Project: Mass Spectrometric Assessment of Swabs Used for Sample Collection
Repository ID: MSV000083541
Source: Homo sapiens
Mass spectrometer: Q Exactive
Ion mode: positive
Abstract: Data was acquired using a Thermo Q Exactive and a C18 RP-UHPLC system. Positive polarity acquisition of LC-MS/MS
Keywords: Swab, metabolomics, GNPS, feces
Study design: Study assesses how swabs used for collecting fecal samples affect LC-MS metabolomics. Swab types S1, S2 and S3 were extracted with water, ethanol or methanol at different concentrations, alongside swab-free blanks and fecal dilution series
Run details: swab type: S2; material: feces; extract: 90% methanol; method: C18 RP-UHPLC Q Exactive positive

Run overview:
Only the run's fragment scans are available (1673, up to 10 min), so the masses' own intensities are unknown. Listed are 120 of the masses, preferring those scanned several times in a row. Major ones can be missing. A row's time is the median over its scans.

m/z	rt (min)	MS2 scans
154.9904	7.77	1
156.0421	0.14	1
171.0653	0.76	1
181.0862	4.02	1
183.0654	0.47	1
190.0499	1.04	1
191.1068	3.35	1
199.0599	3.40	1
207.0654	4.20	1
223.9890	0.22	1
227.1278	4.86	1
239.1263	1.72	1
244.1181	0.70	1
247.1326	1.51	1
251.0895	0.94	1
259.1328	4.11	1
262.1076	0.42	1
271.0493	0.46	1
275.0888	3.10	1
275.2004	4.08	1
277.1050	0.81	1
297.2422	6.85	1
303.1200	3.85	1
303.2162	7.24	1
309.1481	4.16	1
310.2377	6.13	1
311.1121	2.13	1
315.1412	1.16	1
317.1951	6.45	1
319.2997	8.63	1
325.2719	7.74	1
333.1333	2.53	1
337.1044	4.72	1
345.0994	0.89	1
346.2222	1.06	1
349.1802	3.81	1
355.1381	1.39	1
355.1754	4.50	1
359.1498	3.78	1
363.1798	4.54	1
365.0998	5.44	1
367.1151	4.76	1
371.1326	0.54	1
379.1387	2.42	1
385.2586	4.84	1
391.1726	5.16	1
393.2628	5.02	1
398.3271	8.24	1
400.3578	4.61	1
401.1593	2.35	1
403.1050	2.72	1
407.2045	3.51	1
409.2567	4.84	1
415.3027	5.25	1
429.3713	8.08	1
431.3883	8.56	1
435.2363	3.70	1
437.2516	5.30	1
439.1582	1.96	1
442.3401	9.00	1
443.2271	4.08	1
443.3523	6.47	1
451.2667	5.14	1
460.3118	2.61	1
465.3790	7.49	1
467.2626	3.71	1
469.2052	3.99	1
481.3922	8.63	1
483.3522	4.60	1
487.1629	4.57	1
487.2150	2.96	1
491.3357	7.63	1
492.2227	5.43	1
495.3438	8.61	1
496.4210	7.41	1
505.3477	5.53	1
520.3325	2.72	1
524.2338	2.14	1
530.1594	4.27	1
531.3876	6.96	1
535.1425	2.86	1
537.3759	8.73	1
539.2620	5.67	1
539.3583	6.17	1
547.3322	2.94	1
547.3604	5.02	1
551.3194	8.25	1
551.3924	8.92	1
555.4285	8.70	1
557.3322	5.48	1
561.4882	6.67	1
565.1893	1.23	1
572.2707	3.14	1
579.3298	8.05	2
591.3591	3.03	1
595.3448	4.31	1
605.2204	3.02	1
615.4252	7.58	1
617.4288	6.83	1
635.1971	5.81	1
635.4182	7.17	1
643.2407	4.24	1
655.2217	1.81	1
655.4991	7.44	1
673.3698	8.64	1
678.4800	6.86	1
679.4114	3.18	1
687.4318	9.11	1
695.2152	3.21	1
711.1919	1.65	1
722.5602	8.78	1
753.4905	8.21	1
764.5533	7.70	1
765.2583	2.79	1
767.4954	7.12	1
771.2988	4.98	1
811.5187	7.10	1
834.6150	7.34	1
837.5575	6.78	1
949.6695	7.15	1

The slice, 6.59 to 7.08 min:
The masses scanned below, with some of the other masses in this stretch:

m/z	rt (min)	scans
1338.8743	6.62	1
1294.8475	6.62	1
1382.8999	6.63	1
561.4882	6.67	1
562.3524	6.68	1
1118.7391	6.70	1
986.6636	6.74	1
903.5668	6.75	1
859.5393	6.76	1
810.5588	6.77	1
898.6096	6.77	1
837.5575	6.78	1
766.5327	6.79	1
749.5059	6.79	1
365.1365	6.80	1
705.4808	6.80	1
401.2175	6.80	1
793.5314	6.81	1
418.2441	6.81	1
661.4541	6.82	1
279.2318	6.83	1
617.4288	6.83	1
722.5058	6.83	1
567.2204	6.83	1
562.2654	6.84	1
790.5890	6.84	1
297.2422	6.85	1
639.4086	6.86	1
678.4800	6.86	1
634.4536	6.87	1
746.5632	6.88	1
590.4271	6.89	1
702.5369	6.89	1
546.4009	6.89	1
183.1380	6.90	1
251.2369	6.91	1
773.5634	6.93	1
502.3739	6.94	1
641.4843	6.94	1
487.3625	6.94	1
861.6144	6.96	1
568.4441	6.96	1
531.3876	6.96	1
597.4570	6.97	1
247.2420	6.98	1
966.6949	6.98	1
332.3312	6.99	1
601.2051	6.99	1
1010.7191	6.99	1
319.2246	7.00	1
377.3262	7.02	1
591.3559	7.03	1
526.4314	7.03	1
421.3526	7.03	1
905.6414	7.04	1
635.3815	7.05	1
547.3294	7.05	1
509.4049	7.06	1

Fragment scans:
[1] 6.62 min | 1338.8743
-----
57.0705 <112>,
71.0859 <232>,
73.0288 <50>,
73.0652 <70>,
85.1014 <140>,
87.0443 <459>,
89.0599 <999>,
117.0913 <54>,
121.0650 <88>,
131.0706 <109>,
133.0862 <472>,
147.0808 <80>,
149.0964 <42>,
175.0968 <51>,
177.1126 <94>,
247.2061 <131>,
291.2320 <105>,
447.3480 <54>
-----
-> Small ions: 133.0862 C6H13O3+, 131.0706 C6H11O3+, 121.0650 C8H9O+, 117.0913 C6H13O2+, 89.0599 C4H9O2+, 87.0443 C4H7O2+, 85.1014 C6H13+, 73.0652 C4H9O+, 71.0859 C5H11+, 57.0705 C4H9+.

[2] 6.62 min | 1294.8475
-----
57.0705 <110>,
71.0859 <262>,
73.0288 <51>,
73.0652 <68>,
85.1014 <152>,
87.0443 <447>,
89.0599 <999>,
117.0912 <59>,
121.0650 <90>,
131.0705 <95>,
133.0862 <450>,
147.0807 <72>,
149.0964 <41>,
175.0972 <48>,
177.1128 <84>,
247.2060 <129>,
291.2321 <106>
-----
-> Small ions: 133.0862 C6H13O3+, 131.0705 C6H11O3+, 121.0650 C8H9O+, 117.0912 C6H13O2+, 89.0599 C4H9O2+, 87.0443 C4H7O2+, 85.1014 C6H13+, 73.0652 C4H9O+, 73.0288 C3H5O2+, 71.0859 C5H11+, 57.0705 C4H9+.

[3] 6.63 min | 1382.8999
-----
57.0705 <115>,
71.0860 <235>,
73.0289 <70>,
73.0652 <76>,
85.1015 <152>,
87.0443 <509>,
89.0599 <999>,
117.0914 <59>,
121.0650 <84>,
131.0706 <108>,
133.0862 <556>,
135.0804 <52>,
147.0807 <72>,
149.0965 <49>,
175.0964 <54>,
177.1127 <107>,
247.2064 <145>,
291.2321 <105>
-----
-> Small ions: 133.0862 C6H13O3+, 131.0706 C6H11O3+, 121.0650 C8H9O+, 117.0914 C6H13O2+, 89.0599 C4H9O2+, 87.0443 C4H7O2+, 85.1015 C6H13+, 73.0652 C4H9O+, 73.0289 C3H5O2+, 71.0860 C5H11+, 57.0705 C4H9+.

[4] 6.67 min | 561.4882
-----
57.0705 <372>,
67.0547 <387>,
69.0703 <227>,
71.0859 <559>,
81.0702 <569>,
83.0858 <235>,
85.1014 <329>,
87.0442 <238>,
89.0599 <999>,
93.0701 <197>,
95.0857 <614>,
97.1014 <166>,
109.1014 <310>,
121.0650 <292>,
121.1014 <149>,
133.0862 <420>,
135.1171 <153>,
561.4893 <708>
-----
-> Best ion formula, uncertain: C36H65O4+. Estimated probability 0.56.
Peak assignments:
57.0705 C4H9+
67.0547 C5H7+
69.0703 C5H9+
71.0859 C5H11+
81.0702 C6H9+
83.0858 C6H11+
85.1014 C6H13+
87.0442 C4H7O2+
93.0701 C7H9+
95.0857 C7H11+
97.1014 C7H13+
109.1014 C8H13+
121.0650 C8H9O+
121.1014 C9H13+
135.1171 C10H15+
561.4893 C36H65O4+ (precursor)

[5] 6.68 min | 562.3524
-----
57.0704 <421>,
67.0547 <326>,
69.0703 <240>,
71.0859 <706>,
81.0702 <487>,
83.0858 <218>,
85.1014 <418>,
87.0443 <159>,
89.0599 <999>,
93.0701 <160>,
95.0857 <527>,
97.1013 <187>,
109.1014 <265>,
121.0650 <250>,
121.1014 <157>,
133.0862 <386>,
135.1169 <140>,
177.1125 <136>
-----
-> Small ions: 135.1169 C10H15+, 133.0862 C6H13O3+, 121.1014 C9H13+, 121.0650 C8H9O+, 109.1014 C8H13+, 97.1013 C7H13+, 95.0857 C7H11+, 93.0701 C7H9+, 89.0599 C4H9O2+, 87.0443 C4H7O2+, 85.1014 C6H13+, 83.0858 C6H11+, 81.0702 C6H9+, 71.0859 C5H11+, 69.0703 C5H9+, 67.0547 C5H7+, 57.0704 C4H9+.

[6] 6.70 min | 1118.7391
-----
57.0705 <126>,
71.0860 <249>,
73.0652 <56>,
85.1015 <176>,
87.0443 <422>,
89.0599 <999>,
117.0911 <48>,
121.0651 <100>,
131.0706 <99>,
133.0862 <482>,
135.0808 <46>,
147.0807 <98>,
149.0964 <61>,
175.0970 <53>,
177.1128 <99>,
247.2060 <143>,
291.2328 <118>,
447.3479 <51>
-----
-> Small ions: 149.0964 C10H13O+, 133.0862 C6H13O3+, 131.0706 C6H11O3+, 121.0651 C8H9O+, 89.0599 C4H9O2+, 87.0443 C4H7O2+, 85.1015 C6H13+, 73.0652 C4H9O+, 71.0860 C5H11+, 57.0705 C4H9+.

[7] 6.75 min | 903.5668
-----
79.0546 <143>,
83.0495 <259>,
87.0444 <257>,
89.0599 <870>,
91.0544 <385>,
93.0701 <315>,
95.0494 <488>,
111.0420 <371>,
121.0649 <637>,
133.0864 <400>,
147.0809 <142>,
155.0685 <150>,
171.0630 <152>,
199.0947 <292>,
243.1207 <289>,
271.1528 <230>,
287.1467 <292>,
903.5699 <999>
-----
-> Tentatively CCCCCCCCCc1ccc(OCCOCCOCCOCCOCCOCCOCCOCCOCCOCCOCCOCCOCCOCCOCCO)cc1 or a related isomer (C45H84O16, [M+Na]+). Estimated probability 0.52. Likely class: Phenol ethers. Another ion of the same compound would help confirm this.
Peak assignments:
79.0546 C6H7+
83.0495 C5H7O+
87.0444 C4H7O2+
89.0599 C4H9O2+
91.0544 C7H7+
93.0701 C7H9+
95.0494 C6H7O+
111.0420 C4H8NaO2+
121.0649 C8H9O+
133.0864 C6H13O3+
147.0809 C10H11O+
155.0685 C6H12NaO3+
171.0630 C6H12NaO4+
199.0947 C8H16NaO4+
243.1207 C10H20NaO5+
271.1528 C12H24NaO5+
287.1467 C12H24NaO6+
903.5699 C45H84NaO16+ (precursor)

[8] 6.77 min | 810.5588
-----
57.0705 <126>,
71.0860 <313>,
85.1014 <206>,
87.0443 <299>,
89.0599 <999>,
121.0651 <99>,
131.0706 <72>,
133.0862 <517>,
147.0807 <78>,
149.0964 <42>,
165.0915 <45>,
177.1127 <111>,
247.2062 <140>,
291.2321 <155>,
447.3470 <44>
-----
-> Tentatively CCCCCCCCCc1ccc(OCCOCCOCCOCCOCCOCCOCCOCCOCCOCCOCCOCCOCCO)cc1 or a related isomer (C41H76O14, [M+NH4]+). Estimated probability 0.52.
Peak assignments:
57.0705 C4H9+
71.0860 C5H11+
85.1014 C6H13+
87.0443 C4H7O2+
89.0599 C4H9O2+
121.0651 C8H9O+
131.0706 C6H11O3+
133.0862 C6H13O3+
147.0807 C10H11O+
149.0964 C10H13O+
165.0915 C10H13O2+
177.1127 C8H17O4+
247.2062 C17H27O+
291.2321 C19H31O2+
Ranked candidates for C41H76O14 [M+NH4]+:
CCCCCCCCCc1ccc(OCCOCCOCCOCCOCCOCCOCCOCCOCCOCCOCCOCCOCCO)cc1 (0.23)
CCCCCCC(C)(C)c1ccc(OCCOCCOCCOCCOCCOCCOCCOCCOCCOCCOCCOCCOCCO)cc1 (0.05)
CCC(C)CCC(CC)c1ccc(OCCOCCOCCOCCOCCOCCOCCOCCOCCOCCOCCOCCOCCO)cc1 (0.05)
CCCCCC(C)(CC)c1ccc(OCCOCCOCCOCCOCCOCCOCCOCCOCCOCCOCCOCCOCCO)cc1 (0.03)
not listed (0.64)

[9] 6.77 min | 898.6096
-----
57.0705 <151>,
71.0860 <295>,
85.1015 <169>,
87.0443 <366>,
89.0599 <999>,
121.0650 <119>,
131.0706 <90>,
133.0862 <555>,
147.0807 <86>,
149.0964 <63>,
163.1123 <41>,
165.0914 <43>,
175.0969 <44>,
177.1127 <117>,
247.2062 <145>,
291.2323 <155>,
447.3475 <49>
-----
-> Comes out with scan 7, and together they fit one molecule, C45H84O16, as [M+Na]+ there and [M+NH4]+ here. Tentatively CCCCCCCCCc1ccc(OCCOCCOCCOCCOCCOCCOCCOCCOCCOCCOCCOCCOCCOCCOCCO)cc1 or a related isomer (C45H84O16, [M+NH4]+). Estimated probability 0.52.
Peak assignments:
57.0705 C4H9+
71.0860 C5H11+
85.1015 C6H13+
87.0443 C4H7O2+
89.0599 C4H9O2+
121.0650 C8H9O+
131.0706 C6H11O3+
133.0862 C6H13O3+
147.0807 C10H11O+
149.0964 C10H13O+
163.1123 C11H15O+
165.0914 C10H13O2+
175.0969 C8H15O4+
177.1127 C8H17O4+
247.2062 C17H27O+
291.2323 C19H31O2+
447.3475 C28H47O4+
Ranked candidates for C45H84O16 [M+NH4]+:
CCCCCCCCCc1ccc(OCCOCCOCCOCCOCCOCCOCCOCCOCCOCCOCCOCCOCCOCCOCCO)cc1 (0.39)
CCC(C)CCC(CC)c1ccc(OCCOCCOCCOCCOCCOCCOCCOCCOCCOCCOCCOCCOCCOCCOCCO)cc1 (0.04)
not listed (0.57)

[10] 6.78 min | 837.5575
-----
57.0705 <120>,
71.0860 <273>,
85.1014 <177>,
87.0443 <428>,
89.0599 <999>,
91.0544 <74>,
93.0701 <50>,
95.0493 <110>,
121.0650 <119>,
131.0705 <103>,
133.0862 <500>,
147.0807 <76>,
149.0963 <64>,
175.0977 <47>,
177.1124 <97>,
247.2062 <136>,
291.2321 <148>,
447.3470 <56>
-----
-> Tentatively CCCCCCCCCc1ccc(OCCOCCOCCOCCOCCOCCOCCOCCOCCOCCOCCOCCOCCOCCO)cc1 or a related isomer (C43H80O15, [M+H]+). Estimated probability 0.51. Likely class: Phenol ethers.
Peak assignments:
57.0705 C4H9+
71.0860 C5H11+
85.1014 C6H13+
87.0443 C4H7O2+
89.0599 C4H9O2+
91.0544 C7H7+
93.0701 C7H9+
95.0493 C6H7O+
121.0650 C8H9O+
131.0705 C6H11O3+
133.0862 C6H13O3+
147.0807 C10H11O+
149.0963 C10H13O+
175.0977 C8H15O4+
177.1124 C8H17O4+
247.2062 C17H27O+
291.2321 C19H31O2+
447.3470 C28H47O4+
Ranked candidates for C43H80O15 [M+H]+:
CCCCCCCCCc1ccc(OCCOCCOCCOCCOCCOCCOCCOCCOCCOCCOCCOCCOCCOCCO)cc1 (0.42)
CCC(C)CCC(CC)c1ccc(OCCOCCOCCOCCOCCOCCOCCOCCOCCOCCOCCOCCOCCOCCO)cc1 (0.03)
not listed (0.55)

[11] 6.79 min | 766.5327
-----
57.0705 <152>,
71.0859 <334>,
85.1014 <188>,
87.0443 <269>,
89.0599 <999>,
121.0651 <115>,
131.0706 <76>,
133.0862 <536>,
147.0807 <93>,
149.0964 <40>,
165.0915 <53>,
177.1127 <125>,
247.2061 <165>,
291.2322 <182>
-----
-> Tentatively CCCCCCCCCc1ccc(OCCOCCOCCOCCOCCOCCOCCOCCOCCOCCOCCOCCO)cc1 or a related isomer (C39H72O13, [M+NH4]+). Estimated probability 0.52.
Peak assignments:
57.0705 C4H9+
71.0859 C5H11+
85.1014 C6H13+
87.0443 C4H7O2+
89.0599 C4H9O2+
121.0651 C8H9O+
131.0706 C6H11O3+
133.0862 C6H13O3+
147.0807 C10H11O+
149.0964 C10H13O+
165.0915 C10H13O2+
177.1127 C8H17O4+
247.2061 C17H27O+
291.2322 C19H31O2+
Ranked candidates for C39H72O13 [M+NH4]+:
CCCCCCCCCc1ccc(OCCOCCOCCOCCOCCOCCOCCOCCOCCOCCOCCOCCO)cc1 (0.33)
CCCCCCC(C)(C)c1ccc(OCCOCCOCCOCCOCCOCCOCCOCCOCCOCCOCCOCCO)cc1 (0.04)
not listed (0.63)

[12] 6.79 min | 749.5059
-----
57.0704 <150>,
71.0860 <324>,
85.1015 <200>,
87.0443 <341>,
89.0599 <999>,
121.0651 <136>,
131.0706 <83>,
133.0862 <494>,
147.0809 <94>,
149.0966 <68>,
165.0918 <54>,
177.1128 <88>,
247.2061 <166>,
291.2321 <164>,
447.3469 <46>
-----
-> Comes out with scan 11, and together they fit one molecule, C39H72O13, as [M+NH4]+ there and [M+H]+ here. Tentatively CCCCCCCCCc1ccc(OCCOCCOCCOCCOCCOCCOCCOCCOCCOCCOCCOCCO)cc1 or a related isomer (C39H72O13, [M+H]+). Estimated probability 0.52.
Peak assignments:
57.0704 C4H9+
71.0860 C5H11+
85.1015 C6H13+
87.0443 C4H7O2+
89.0599 C4H9O2+
121.0651 C8H9O+
131.0706 C6H11O3+
133.0862 C6H13O3+
147.0809 C10H11O+
149.0966 C10H13O+
165.0918 C10H13O2+
177.1128 C8H17O4+
247.2061 C17H27O+
291.2321 C19H31O2+
Ranked candidates for C39H72O13 [M+H]+:
CCCCCCCCCc1ccc(OCCOCCOCCOCCOCCOCCOCCOCCOCCOCCOCCOCCO)cc1 (0.38)
not listed (0.62)

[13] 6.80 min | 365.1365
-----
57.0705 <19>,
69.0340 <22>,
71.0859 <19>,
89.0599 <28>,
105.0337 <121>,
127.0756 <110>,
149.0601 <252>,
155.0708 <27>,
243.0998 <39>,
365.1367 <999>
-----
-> Best ion formula, uncertain: C20H22NaO5+. Estimated probability 0.51.
Peak assignments:
57.0705 C4H9+
69.0340 C4H5O+
71.0859 C5H11+
105.0337 C7H5O+
127.0756 C7H11O2+
149.0601 C9H9O2+
155.0708 C8H11O3+
243.0998 C13H16NaO3+ loss of C7H6O2
365.1367 C20H22NaO5+ (precursor)

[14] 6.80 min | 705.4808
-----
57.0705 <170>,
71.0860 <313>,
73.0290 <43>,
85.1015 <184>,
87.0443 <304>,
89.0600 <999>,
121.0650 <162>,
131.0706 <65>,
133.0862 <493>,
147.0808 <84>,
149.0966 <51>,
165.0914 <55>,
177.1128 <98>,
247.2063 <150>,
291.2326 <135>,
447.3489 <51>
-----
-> Tentatively CCCCCCCCCc1ccc(OCCOCCOCCOCCOCCOCCOCCOCCOCCOCCOCCO)cc1 or a related isomer (C37H68O12, [M+H]+). Estimated probability 0.52. Likely class: Phenol ethers.
Peak assignments:
57.0705 C4H9+
71.0860 C5H11+
73.0290 C3H5O2+
85.1015 C6H13+
87.0443 C4H7O2+
89.0600 C4H9O2+
121.0650 C8H9O+
131.0706 C6H11O3+
133.0862 C6H13O3+
147.0808 C10H11O+
149.0966 C10H13O+
165.0914 C10H13O2+
177.1128 C8H17O4+
247.2063 C17H27O+
291.2326 C19H31O2+
Ranked candidates for C37H68O12 [M+H]+:
CCCCCCCCCc1ccc(OCCOCCOCCOCCOCCOCCOCCOCCOCCOCCOCCO)cc1 (0.30)
not listed (0.70)

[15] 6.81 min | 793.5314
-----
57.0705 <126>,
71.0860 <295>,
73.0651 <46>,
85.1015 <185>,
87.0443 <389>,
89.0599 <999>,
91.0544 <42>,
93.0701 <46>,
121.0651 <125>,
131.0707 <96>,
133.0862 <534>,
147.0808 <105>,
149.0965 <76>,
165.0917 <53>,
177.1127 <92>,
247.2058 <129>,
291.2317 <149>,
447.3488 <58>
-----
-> Elutes with scan 8, and together they fit one molecule, C41H76O14, as [M+NH4]+ there and [M+H]+ here. Tentatively CCCCCCCCCc1ccc(OCCOCCOCCOCCOCCOCCOCCOCCOCCOCCOCCOCCOCCO)cc1 or a related isomer (C41H76O14, [M+H]+). Estimated probability 0.52. Likely class: Phenol ethers.
Peak assignments:
57.0705 C4H9+
71.0860 C5H11+
73.0651 C4H9O+
85.1015 C6H13+
87.0443 C4H7O2+
89.0599 C4H9O2+
91.0544 C7H7+
93.0701 C7H9+
121.0651 C8H9O+
131.0707 C6H11O3+
133.0862 C6H13O3+
147.0808 C10H11O+
149.0965 C10H13O+
165.0917 C10H13O2+
177.1127 C8H17O4+
247.2058 C17H27O+
291.2317 C19H31O2+
Ranked candidates for C41H76O14 [M+H]+:
CCCCCCCCCc1ccc(OCCOCCOCCOCCOCCOCCOCCOCCOCCOCCOCCOCCOCCO)cc1 (0.31)
CCC(C)CCC(CC)c1ccc(OCCOCCOCCOCCOCCOCCOCCOCCOCCOCCOCCOCCOCCO)cc1 (0.05)
CCCCCCC(C)(C)c1ccc(OCCOCCOCCOCCOCCOCCOCCOCCOCCOCCOCCOCCOCCO)cc1 (0.03)
not listed (0.61)

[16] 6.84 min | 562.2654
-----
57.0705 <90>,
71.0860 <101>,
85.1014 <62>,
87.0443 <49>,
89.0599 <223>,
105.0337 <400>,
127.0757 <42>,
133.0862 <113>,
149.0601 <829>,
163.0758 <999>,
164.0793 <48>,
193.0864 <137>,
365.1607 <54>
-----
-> Ion C29H40NO10+, likely [M+NH4]+ of C29H36O10; structure open. Estimated probability 0.89. Likely class: Benzene and substituted derivatives.
Peak assignments:
57.0705 C4H9+
71.0860 C5H11+
85.1014 C6H13+
87.0443 C4H7O2+
89.0599 C4H9O2+
105.0337 C7H5O+
127.0757 C7H11O2+
133.0862 C6H13O3+
149.0601 C9H9O2+
163.0758 C10H11O2+
193.0864 C11H13O3+
365.1607 C19H25O7+ loss of C10H15NO3

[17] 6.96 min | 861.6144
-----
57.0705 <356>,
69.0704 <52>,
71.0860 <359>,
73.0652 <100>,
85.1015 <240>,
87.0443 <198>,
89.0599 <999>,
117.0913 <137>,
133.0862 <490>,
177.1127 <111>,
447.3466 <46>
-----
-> Tentatively CCCCCCCCCCCCCOCCOCCOCCOCCOCCOCCOCCOCCOCCOCCOCCOCCOCCOCCOCCO or a related isomer (C43H88O16, [M+H]+). Estimated probability 0.58. Likely class: Organooxygen compounds.
Peak assignments:
57.0705 C4H9+
69.0704 C5H9+
71.0860 C5H11+
73.0652 C4H9O+
85.1015 C6H13+
87.0443 C4H7O2+
89.0599 C4H9O2+
117.0913 C6H13O2+
133.0862 C6H13O3+
177.1127 C8H17O4+
447.3466 C28H47O4+

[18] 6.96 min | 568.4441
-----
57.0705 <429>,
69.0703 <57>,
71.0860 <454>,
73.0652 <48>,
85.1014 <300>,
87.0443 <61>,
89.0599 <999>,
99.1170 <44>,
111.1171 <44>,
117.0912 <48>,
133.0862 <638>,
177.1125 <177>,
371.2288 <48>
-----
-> Best ion formula, uncertain: C29H62NO9+. Estimated probability 0.68.
Peak assignments:
57.0705 C4H9+
69.0703 C5H9+
71.0860 C5H11+
73.0652 C4H9O+
85.1014 C6H13+
87.0443 C4H7O2+
89.0599 C4H9O2+
99.1170 C7H15+
111.1171 C8H15+
117.0912 C6H13O2+
133.0862 C6H13O3+
177.1125 C8H17O4+
371.2288 C16H35O9+ loss of C13H27N

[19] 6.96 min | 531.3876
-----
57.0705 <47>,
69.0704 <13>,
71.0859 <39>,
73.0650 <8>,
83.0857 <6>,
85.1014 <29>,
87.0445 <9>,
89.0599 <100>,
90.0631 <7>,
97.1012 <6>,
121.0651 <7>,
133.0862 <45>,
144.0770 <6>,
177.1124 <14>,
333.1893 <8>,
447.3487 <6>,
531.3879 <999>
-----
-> Tentatively CCCCCCCCCCCCCOCCOCCOCCOCCOCCOCCOCCO or a related isomer (C27H56O8, [M+Na]+). Estimated probability 0.64. Likely class: Organooxygen compounds. Another ion of the same compound would help confirm this.
Peak assignments:
57.0705 C4H9+
69.0704 C5H9+
71.0859 C5H11+
73.0650 C4H9O+
83.0857 C6H11+
85.1014 C6H13+
87.0445 C4H7O2+
97.1012 C7H13+
121.0651 C8H9O+
333.1893 C14H30NaO7+ loss of C13H26O
531.3879 C27H56NaO8+ (precursor)

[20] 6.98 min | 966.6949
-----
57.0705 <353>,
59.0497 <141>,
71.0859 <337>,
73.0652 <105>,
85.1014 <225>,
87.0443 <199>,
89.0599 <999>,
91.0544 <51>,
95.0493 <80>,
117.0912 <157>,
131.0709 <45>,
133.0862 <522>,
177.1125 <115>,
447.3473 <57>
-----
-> Tentatively CCCCCCCCCCCCCOCCOCCOCCOCCOCCOCCOCCOCCOCCOCCOCCOCCOCCOCCOCCOCCOCCO or a related isomer (C47H96O18, [M+NH4]+). Estimated probability 0.51.
Peak assignments:
57.0705 C4H9+
59.0497 C3H7O+
71.0859 C5H11+
73.0652 C4H9O+
85.1014 C6H13+
87.0443 C4H7O2+
89.0599 C4H9O2+
91.0544 C7H7+
95.0493 C6H7O+
117.0912 C6H13O2+
131.0709 C6H11O3+
133.0862 C6H13O3+
177.1125 C8H17O4+
447.3473 C28H47O4+
Ranked candidates for C47H96O18 [M+NH4]+:
CCCCCCCCCCCCCOCCOCCOCCOCCOCCOCCOCCOCCOCCOCCOCCOCCOCCOCCOCCOCCOCCO (0.28)
CC(C)CCCCCCCCCCOCCOCCOCCOCCOCCOCCOCCOCCOCCOCCOCCOCCOCCOCCOCCOCCOCCO (0.15)
not listed (0.57)

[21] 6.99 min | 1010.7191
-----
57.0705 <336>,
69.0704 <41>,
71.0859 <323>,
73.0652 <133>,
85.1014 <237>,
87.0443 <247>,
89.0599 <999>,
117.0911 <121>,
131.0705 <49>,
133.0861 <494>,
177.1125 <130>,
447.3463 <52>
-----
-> Ion C49H104NO19+, likely [M+NH4]+ of C49H100O19; structure open. Estimated probability 0.84.
Peak assignments:
57.0705 C4H9+
69.0704 C5H9+
71.0859 C5H11+
73.0652 C4H9O+
85.1014 C6H13+
87.0443 C4H7O2+
89.0599 C4H9O2+
117.0911 C6H13O2+
131.0705 C6H11O3+
133.0861 C6H13O3+
177.1125 C8H17O4+
447.3463 C28H47O4+
Ranked candidates for C49H100O19 [M+NH4]+:
CCCCCCCCCCCCCOCCOCCOCCOCCOCCOCCOCCOCCOCCOCCOCCOCCOCCOCCOCCOCCOCCOCCO (0.18)
CC(C)CCCCCCCCCCOCCOCCOCCOCCOCCOCCOCCOCCOCCOCCOCCOCCOCCOCCOCCOCCOCCOCCO (0.05)
not listed (0.77)

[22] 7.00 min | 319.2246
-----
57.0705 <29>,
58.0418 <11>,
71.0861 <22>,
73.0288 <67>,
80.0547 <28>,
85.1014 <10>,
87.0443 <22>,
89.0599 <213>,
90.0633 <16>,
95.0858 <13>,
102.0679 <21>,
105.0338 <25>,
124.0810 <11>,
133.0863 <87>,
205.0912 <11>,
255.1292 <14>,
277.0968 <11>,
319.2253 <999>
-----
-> Best ion formula, uncertain: C18H32NaO3+. A better scan would help confirm this. Estimated probability 0.69.
Peak assignments:
57.0705 C4H9+
71.0861 C5H11+
73.0288 C3H5O2+
85.1014 C6H13+
87.0443 C4H7O2+
95.0858 C7H11+
105.0338 C7H5O+
319.2253 C18H32NaO3+ (precursor)

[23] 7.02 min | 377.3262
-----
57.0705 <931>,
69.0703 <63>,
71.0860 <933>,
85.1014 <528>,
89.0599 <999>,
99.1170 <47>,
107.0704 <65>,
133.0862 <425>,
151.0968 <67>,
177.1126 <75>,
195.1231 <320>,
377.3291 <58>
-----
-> Tentatively 2-[2-[2-(2-tridecoxyethoxy)ethoxy]ethoxy]ethanol, CCCCCCCCCCCCCOCCOCCOCCOCCO or a related isomer (C21H44O5, [M+H]+). Estimated probability 0.58. Likely class: Organooxygen compounds.
Peak assignments:
57.0705 C4H9+
69.0703 C5H9+
71.0860 C5H11+
85.1014 C6H13+
99.1170 C7H15+
107.0704 C4H11O3+
151.0968 C6H15O4+
195.1231 C8H19O5+ loss of C13H26
377.3291 C21H45O5+ (precursor)

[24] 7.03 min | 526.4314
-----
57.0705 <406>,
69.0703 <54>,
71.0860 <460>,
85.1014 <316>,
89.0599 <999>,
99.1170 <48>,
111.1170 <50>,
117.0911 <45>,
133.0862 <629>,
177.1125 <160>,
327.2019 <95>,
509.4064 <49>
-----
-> Appears at about the same time as scan 19, and together they fit one molecule, C27H56O8, as [M+Na]+ there and [M+NH4]+ here. Tentatively CCCCCCCCCCCCCOCCOCCOCCOCCOCCOCCOCCO or a related isomer (C27H56O8, [M+NH4]+). Estimated probability 0.69. Likely class: Organooxygen compounds.
Peak assignments:
57.0705 C4H9+
69.0703 C5H9+
71.0860 C5H11+
85.1014 C6H13+
99.1170 C7H15+
111.1170 C8H15+
117.0911 C6H13O2+
327.2019 C14H31O8+ loss of C13H29N
509.4064 C27H57O8+ loss of NH3

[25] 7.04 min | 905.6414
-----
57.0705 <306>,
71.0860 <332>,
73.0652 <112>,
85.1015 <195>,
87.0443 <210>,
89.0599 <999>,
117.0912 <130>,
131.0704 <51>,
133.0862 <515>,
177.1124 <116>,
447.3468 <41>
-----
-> Best ion formula, uncertain: C45H93O17+. Estimated probability 0.58.
Peak assignments:
57.0705 C4H9+
71.0860 C5H11+
73.0652 C4H9O+
85.1015 C6H13+
87.0443 C4H7O2+
89.0599 C4H9O2+
117.0912 C6H13O2+
131.0704 C6H11O3+
133.0862 C6H13O3+
177.1124 C8H17O4+
447.3468 C28H47O4+

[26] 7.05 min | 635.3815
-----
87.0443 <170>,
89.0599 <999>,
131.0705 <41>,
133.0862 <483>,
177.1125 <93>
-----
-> Likely HO-PEG14-OH, OCCOCCOCCOCCOCCOCCOCCOCCOCCOCCOCCOCCOCCOCCO or a close isomer (C28H58O15, [M+H]+). Estimated probability 0.81. Likely class: Organooxygen compounds.
Peak assignments:
87.0443 C4H7O2+
89.0599 C4H9O2+
131.0705 C6H11O3+
133.0862 C6H13O3+
177.1125 C8H17O4+
Ranked candidates for C28H58O15 [M+H]+:
HO-PEG14-OH, OCCOCCOCCOCCOCCOCCOCCOCCOCCOCCOCCOCCOCCOCCO (0.42)
not listed (0.58)

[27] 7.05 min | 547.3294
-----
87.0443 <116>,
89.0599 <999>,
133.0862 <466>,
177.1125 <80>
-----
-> Likely dodecaethylene glycol, OCCOCCOCCOCCOCCOCCOCCOCCOCCOCCOCCOCCO or a close isomer (C24H50O13, [M+H]+). Estimated probability 0.82. Likely class: Organooxygen compounds.
Peak assignments:
87.0443 C4H7O2+
89.0599 C4H9O2+
133.0862 C6H13O3+
177.1125 C8H17O4+
Ranked candidates for C24H50O13 [M+H]+:
dodecaethylene glycol, OCCOCCOCCOCCOCCOCCOCCOCCOCCOCCOCCOCCO (0.42)
not listed (0.58)

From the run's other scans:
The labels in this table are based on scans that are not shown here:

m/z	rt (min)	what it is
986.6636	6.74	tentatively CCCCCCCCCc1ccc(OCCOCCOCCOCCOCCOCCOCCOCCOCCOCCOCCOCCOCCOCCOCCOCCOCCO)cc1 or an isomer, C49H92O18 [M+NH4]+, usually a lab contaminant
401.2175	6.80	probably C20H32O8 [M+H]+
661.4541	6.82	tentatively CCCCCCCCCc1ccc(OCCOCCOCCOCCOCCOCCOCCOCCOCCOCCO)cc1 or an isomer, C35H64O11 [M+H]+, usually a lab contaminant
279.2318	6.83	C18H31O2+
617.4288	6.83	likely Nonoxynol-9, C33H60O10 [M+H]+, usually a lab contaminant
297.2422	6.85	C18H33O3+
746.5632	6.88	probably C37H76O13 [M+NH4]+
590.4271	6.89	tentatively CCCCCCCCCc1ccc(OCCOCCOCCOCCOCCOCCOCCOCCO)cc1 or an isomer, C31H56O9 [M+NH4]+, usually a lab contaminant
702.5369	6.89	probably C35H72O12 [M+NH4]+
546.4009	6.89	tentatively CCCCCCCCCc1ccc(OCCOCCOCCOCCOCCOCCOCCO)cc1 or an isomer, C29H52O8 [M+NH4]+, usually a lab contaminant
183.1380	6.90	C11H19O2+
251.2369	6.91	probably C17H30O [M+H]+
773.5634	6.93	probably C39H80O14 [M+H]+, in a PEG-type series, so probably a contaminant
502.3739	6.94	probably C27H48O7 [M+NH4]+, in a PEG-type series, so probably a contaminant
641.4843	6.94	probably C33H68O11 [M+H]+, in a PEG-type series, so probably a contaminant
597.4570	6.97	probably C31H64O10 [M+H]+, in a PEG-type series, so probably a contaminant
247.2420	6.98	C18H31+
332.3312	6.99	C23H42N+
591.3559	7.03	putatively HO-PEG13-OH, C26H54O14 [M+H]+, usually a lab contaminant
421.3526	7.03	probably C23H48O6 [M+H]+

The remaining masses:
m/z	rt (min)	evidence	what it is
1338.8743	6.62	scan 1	unlabelled
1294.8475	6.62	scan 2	unlabelled
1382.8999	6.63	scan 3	unlabelled
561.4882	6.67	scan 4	tentatively C36H65O4+
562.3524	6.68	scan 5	unlabelled
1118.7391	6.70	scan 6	unlabelled
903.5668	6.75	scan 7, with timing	probably [M+Na]+ of the molecule that gives 898.6096 (C45H84O16), usually a lab contaminant
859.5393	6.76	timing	probably [M+Na]+ of the molecule that gives 837.5575 (C43H80O15), usually a lab contaminant
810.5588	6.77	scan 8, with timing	probably [M+NH4]+ of the molecule that gives 793.5314 (C41H76O14), usually a lab contaminant
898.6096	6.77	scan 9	tentatively CCCCCCCCCc1ccc(OCCOCCOCCOCCOCCOCCOCCOCCOCCOCCOCCOCCOCCOCCOCCO)cc1 or an isomer, C45H84O16 [M+NH4]+, usually a lab contaminant
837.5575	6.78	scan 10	tentatively CCCCCCCCCc1ccc(OCCOCCOCCOCCOCCOCCOCCOCCOCCOCCOCCOCCOCCOCCO)cc1 or an isomer, C43H80O15 [M+H]+, usually a lab contaminant
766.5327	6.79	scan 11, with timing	probably [M+NH4]+ of the molecule that gives 749.5059 (C39H72O13), usually a lab contaminant
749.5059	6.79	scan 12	tentatively CCCCCCCCCc1ccc(OCCOCCOCCOCCOCCOCCOCCOCCOCCOCCOCCOCCO)cc1 or an isomer, C39H72O13 [M+H]+, usually a lab contaminant
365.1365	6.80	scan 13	tentatively C20H22NaO5+
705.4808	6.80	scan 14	tentatively CCCCCCCCCc1ccc(OCCOCCOCCOCCOCCOCCOCCOCCOCCOCCOCCO)cc1 or an isomer, C37H68O12 [M+H]+, usually a lab contaminant
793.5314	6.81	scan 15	tentatively CCCCCCCCCc1ccc(OCCOCCOCCOCCOCCOCCOCCOCCOCCOCCOCCOCCOCCO)cc1 or an isomer, C41H76O14 [M+H]+, usually a lab contaminant
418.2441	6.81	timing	probably [M+NH4]+ of the molecule that gives 401.2175 (C20H32O8)
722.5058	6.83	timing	probably [M+NH4]+ of the molecule that gives 705.4808 (C37H68O12), usually a lab contaminant
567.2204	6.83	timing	probably [M+Na]+ of the molecule that gives 562.2654 (C29H36O10)
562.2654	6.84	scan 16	probably C29H36O10 [M+NH4]+
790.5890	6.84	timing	probably [M+NH4]+ of the molecule that gives 773.5634 (C39H80O14), in a PEG-type series, so probably a contaminant
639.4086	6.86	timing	probably [M+Na]+ of the molecule that gives 617.4288 (likely Nonoxynol-9), usually a lab contaminant
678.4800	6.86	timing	probably [M+NH4]+ of the molecule that gives 661.4541 (C35H64O11), usually a lab contaminant
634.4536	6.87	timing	probably [M+NH4]+ of the molecule that gives 617.4288 (likely Nonoxynol-9), usually a lab contaminant
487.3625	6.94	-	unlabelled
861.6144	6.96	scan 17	tentatively CCCCCCCCCCCCCOCCOCCOCCOCCOCCOCCOCCOCCOCCOCCOCCOCCOCCOCCOCCO or an isomer, C43H88O16 [M+H]+, usually a lab contaminant
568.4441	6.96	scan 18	tentatively C29H62NO9+
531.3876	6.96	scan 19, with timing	probably [M+Na]+ of the molecule that gives 526.4314 (tentatively CCCCCCCCCCCCCOCCOCCOCCOCCOCCOCCOCCO or an isomer), usually a lab contaminant
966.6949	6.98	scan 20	tentatively CCCCCCCCCCCCCOCCOCCOCCOCCOCCOCCOCCOCCOCCOCCOCCOCCOCCOCCOCCOCCOCCO or an isomer, C47H96O18 [M+NH4]+, usually a lab contaminant
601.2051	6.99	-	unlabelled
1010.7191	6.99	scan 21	probably C49H100O19 [M+NH4]+
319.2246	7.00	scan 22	tentatively C18H32NaO3+
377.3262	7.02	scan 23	tentatively 2-[2-[2-(2-tridecoxyethoxy)ethoxy]ethoxy]ethanol or an isomer, C21H44O5 [M+H]+, usually a lab contaminant
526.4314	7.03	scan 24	tentatively CCCCCCCCCCCCCOCCOCCOCCOCCOCCOCCOCCO or an isomer, C27H56O8 [M+NH4]+, usually a lab contaminant
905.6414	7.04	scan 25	tentatively C45H93O17+, in a PEG-type series, so probably a contaminant
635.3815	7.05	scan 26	likely HO-PEG14-OH or an isomer, C28H58O15 [M+H]+, usually a lab contaminant
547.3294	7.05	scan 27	likely dodecaethylene glycol or an isomer, C24H50O13 [M+H]+, usually a lab contaminant
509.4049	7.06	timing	probably [M+H]+ of the molecule that gives 526.4314 (tentatively CCCCCCCCCCCCCOCCOCCOCCOCCOCCOCCOCCO or an isomer), usually a lab contaminant

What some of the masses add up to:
- At 6.77 min, 2 masses probably come from one molecule, tentatively CCCCCCCCCc1ccc(OCCOCCOCCOCCOCCOCCOCCOCCOCCOCCOCCOCCOCCOCCOCCO)cc1 or an isomer (C45H84O16), usually a lab contaminant: 898.6096 [M+NH4]+ and 903.5668 [M+Na]+.
- At 6.78 min, 2 masses probably come from one molecule, tentatively CCCCCCCCCc1ccc(OCCOCCOCCOCCOCCOCCOCCOCCOCCOCCOCCOCCOCCOCCO)cc1 or an isomer (C43H80O15), usually a lab contaminant: 837.5575 [M+H]+ and 859.5393 [M+Na]+.
- At 6.79 min, 2 masses probably come from one molecule, tentatively CCCCCCCCCc1ccc(OCCOCCOCCOCCOCCOCCOCCOCCOCCOCCOCCOCCO)cc1 or an isomer (C39H72O13), usually a lab contaminant: 749.5059 [M+H]+ and 766.5327 [M+NH4]+.
- At 6.80 min, 2 masses probably come from one molecule, tentatively CCCCCCCCCc1ccc(OCCOCCOCCOCCOCCOCCOCCOCCOCCOCCOCCO)cc1 or an isomer (C37H68O12), usually a lab contaminant: 705.4808 [M+H]+ and 722.5058 [M+NH4]+.
- At 6.80 min, 2 masses probably come from one molecule, C20H32O8: 401.2175 [M+H]+ and 418.2441 [M+NH4]+.
- At 6.81 min, 2 masses probably come from one molecule, tentatively CCCCCCCCCc1ccc(OCCOCCOCCOCCOCCOCCOCCOCCOCCOCCOCCOCCOCCO)cc1 or an isomer (C41H76O14), usually a lab contaminant: 793.5314 [M+H]+ and 810.5588 [M+NH4]+.
- At 6.82 min, 2 masses probably come from one molecule, tentatively CCCCCCCCCc1ccc(OCCOCCOCCOCCOCCOCCOCCOCCOCCOCCO)cc1 or an isomer (C35H64O11), usually a lab contaminant: 661.4541 [M+H]+ and 678.4800 [M+NH4]+.
- At 6.83 min, 3 masses probably come from one molecule, likely Nonoxynol-9 (C33H60O10), usually a lab contaminant: 617.4288 [M+H]+, 639.4086 [M+Na]+ and 634.4536 [M+NH4]+.
- At 6.84 min, 2 masses probably come from one molecule, C29H36O10: 562.2654 [M+NH4]+ and 567.2204 [M+Na]+.
- At 6.93 min, 2 masses probably come from one molecule, C39H80O14, in a PEG-type series, so probably a contaminant: 773.5634 [M+H]+ and 790.5890 [M+NH4]+.
- At 7.03 min, 3 masses probably come from one molecule, tentatively CCCCCCCCCCCCCOCCOCCOCCOCCOCCOCCOCCO or an isomer (C27H56O8), usually a lab contaminant: 526.4314 [M+NH4]+, 509.4049 [M+H]+ and 531.3876 [M+Na]+.